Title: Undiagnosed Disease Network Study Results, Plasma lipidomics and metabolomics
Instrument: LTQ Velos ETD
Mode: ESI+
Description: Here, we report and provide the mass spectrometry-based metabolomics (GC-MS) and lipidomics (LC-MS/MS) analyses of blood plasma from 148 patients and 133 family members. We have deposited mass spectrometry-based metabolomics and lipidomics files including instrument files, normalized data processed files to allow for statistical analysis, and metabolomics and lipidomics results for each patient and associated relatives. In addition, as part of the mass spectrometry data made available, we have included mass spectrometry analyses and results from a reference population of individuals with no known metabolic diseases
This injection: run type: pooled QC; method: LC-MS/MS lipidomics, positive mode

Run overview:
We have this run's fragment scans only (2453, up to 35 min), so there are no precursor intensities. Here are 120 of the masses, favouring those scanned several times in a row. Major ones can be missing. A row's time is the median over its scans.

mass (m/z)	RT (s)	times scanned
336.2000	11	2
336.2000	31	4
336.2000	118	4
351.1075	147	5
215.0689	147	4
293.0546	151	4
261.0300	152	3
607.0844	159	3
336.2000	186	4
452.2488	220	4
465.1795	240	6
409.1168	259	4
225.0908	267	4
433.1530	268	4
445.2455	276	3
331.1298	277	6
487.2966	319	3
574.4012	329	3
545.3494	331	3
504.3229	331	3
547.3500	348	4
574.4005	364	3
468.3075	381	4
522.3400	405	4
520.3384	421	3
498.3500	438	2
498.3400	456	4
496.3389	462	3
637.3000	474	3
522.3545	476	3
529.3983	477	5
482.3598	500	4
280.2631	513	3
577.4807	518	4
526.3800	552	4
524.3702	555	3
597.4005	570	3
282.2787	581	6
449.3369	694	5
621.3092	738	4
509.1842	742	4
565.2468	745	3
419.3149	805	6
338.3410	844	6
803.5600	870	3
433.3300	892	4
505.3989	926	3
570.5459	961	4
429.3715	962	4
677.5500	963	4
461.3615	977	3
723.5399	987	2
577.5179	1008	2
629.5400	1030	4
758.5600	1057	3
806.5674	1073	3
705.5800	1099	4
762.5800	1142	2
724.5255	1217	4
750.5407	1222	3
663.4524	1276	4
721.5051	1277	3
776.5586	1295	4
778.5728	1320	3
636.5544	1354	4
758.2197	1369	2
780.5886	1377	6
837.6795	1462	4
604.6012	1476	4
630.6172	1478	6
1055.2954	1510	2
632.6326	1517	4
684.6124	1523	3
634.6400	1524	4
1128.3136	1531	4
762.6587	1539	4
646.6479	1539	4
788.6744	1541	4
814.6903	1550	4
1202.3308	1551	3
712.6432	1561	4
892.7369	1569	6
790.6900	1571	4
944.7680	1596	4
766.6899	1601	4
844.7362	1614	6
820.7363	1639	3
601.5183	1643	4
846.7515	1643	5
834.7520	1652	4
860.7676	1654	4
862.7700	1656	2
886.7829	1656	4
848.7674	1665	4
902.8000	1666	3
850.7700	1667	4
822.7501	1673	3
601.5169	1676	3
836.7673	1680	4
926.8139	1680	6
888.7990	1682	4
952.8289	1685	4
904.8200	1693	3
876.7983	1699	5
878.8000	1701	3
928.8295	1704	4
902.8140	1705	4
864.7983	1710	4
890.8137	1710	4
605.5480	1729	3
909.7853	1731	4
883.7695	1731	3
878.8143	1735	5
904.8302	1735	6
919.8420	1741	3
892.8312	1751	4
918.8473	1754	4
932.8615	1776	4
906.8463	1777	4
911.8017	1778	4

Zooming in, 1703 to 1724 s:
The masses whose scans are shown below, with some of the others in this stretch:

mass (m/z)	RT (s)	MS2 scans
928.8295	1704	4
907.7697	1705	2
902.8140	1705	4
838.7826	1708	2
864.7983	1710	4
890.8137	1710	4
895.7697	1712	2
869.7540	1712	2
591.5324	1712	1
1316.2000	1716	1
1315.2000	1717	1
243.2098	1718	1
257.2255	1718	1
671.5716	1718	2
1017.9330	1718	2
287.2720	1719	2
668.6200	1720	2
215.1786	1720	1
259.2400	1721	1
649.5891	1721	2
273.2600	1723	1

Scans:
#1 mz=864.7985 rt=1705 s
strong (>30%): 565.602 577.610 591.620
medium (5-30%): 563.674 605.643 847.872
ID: The ion is C54H106NO6+. A better scan would help confirm this.

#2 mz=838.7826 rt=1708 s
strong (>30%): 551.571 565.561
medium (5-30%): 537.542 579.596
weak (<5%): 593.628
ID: The ion is C52H104NO6+. A better scan would help confirm this.

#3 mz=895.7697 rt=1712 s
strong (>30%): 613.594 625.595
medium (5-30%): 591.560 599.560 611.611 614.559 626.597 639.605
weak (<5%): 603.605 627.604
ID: The ion is C56H104NaO6+. A better scan would help confirm this.

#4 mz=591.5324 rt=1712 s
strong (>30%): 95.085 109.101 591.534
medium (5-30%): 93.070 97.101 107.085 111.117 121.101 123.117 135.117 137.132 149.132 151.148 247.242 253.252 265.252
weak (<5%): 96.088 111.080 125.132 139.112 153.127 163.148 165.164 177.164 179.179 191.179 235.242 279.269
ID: Ion C38H71O4+, likely [M+H-H2O]+ of C38H72O5; structure open. Estimated probability 0.95. Likely class: Glycerolipids.
Peak assignments:
- 93.070 C7H9+
- 95.085 C7H11+
- 97.101 C7H13+
- 107.085 C8H11+
- 109.101 C8H13+
- 111.117 C8H15+
- 121.101 C9H13+
- 123.117 C9H15+
- 125.132 C9H17+
- 135.117 C10H15+
- 137.132 C10H17+
- 139.112 C9H15O+
- 149.132 C11H17+
- 151.148 C11H19+
- 153.127 C10H17O+
- 163.148 C12H19+
- 165.164 C12H21+
- 235.242 C17H31+
- 247.242 C18H31+
- 253.252 C17H33O+
- 265.252 C18H33O+
- 591.534 precursor

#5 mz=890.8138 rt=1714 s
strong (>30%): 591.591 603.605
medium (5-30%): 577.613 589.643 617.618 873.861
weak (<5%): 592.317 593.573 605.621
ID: Ion formula probably C56H108NO6+. Estimated probability 0.75.
Peak assignments:
- 603.605 C41H79O2+
- 605.621 C41H81O2+

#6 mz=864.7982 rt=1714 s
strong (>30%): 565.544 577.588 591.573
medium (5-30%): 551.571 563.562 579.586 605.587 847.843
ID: Ion formula probably C54H106NO6+. Estimated probability 0.70.
Peak assignments:
- 577.588 C39H77O2+
- 591.573 C39H75O3+
- 605.587 C40H77O3+

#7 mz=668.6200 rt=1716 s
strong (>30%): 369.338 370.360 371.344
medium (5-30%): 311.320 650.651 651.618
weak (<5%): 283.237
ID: Ion formula probably C41H82NO5+. A better scan would help confirm this. Some main peaks are unassigned, so the spectrum may be mixed.

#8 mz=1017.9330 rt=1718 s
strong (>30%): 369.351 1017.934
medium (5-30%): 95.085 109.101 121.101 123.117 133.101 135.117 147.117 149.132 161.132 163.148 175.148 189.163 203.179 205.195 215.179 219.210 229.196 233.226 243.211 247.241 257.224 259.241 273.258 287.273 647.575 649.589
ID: By mass alone: 163.148 C12H19+, 161.132 C12H17+, 149.132 C11H17+, 147.117 C11H15+, 135.117 C10H15+, 133.101 C10H13+, 123.117 C9H15+, 121.101 C9H13+, 109.101 C8H13+, 95.085 C7H11+.

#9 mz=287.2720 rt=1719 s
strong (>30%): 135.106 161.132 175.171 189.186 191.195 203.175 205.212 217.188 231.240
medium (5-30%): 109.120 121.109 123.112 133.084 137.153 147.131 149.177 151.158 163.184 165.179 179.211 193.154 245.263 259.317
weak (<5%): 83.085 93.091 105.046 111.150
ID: The ion is C21H35+. A better scan would help confirm this. Some main peaks are unassigned, so the spectrum may be mixed.

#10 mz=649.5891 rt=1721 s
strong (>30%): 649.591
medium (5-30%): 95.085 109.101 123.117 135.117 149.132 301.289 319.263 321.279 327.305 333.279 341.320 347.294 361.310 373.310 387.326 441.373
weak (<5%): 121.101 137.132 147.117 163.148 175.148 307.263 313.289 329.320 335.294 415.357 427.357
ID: A weak lead: CE 18:2, C45H76O2, [M+H]+. Estimated probability 0.51.
Peak assignments:
- 95.085 C7H11+
- 109.101 C8H13+
- 121.101 C9H13+
- 123.117 C9H15+
- 135.117 C10H15+
- 137.132 C10H17+
- 147.117 C11H15+
- 149.132 C11H17+
- 163.148 C12H19+
- 175.148 C13H19+
- 301.289 C22H37+
- 307.263 C20H35O2+
- 313.289 C23H37+
- 319.263 C21H35O2+
- 321.279 C21H37O2+
- 327.305 C24H39+
- 329.320 C24H41+
- 333.279 C22H37O2+
- 335.294 C22H39O2+
- 341.320 C25H41+
- 347.294 C23H39O2+
- 361.310 C24H41O2+
- 373.310 C25H41O2+
- 387.326 C26H43O2+
- 415.357 C28H47O2+
- 427.357 C29H47O2+
- 441.373 C30H49O2+
- 649.591 precursor

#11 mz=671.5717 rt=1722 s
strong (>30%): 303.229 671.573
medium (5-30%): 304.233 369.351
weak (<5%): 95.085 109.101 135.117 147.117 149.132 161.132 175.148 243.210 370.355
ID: Appears at about the same time as scan 10, and the two masses fit one molecule, C45H76O2, as [M+H]+ there and [M+Na]+ here. A weak lead: CE 18:2, C45H76O2, [M+Na]+. Estimated probability 0.57.
Peak assignments:
- 147.117 C11H15+
- 161.132 C12H17+
- 303.229 C18H32NaO2+
- 369.351 C27H45+
- 671.573 precursor

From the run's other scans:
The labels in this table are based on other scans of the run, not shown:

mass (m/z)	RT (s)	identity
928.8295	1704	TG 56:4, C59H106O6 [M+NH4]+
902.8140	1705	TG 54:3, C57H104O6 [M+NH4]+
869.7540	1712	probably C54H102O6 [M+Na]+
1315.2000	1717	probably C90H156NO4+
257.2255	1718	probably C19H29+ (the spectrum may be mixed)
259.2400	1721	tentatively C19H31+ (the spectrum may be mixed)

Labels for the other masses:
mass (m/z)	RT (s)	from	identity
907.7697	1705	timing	probably [M+Na]+ of the molecule that gives 902.8140 (TG 54:3)
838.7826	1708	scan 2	probably C52H104NO6+
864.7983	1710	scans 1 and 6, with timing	probably [M+NH4]+ of the molecule that gives 869.7540 (C54H102O6)
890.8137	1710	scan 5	tentatively C56H108NO6+
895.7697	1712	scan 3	probably C56H104NaO6+
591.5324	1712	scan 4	probably C38H72O5 [M+H-H2O]+
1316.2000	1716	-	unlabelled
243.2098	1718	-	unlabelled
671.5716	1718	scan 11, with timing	probably [M+Na]+ of the molecule that gives 649.5891 (tentatively CE 18:2)
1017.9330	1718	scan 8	unlabelled
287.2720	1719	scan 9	probably C21H35+ (the spectrum may be mixed)
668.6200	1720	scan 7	tentatively C41H82NO5+ (the spectrum may be mixed)
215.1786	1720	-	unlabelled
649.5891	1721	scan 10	tentatively CE 18:2, C45H76O2 [M+H]+
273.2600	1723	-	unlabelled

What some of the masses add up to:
- At 1705 s, 2 masses probably come from one molecule, TG 54:3 (C57H104O6): 902.8140 [M+NH4]+ and 907.7697 [M+Na]+.
- At 1712 s, 2 masses probably come from one molecule, C54H102O6: 869.7540 [M+Na]+ and 864.7983 [M+NH4]+.
- At 1721 s, 2 masses probably come from one molecule, tentatively CE 18:2 (C45H76O2): 649.5891 [M+H]+ and 671.5716 [M+Na]+.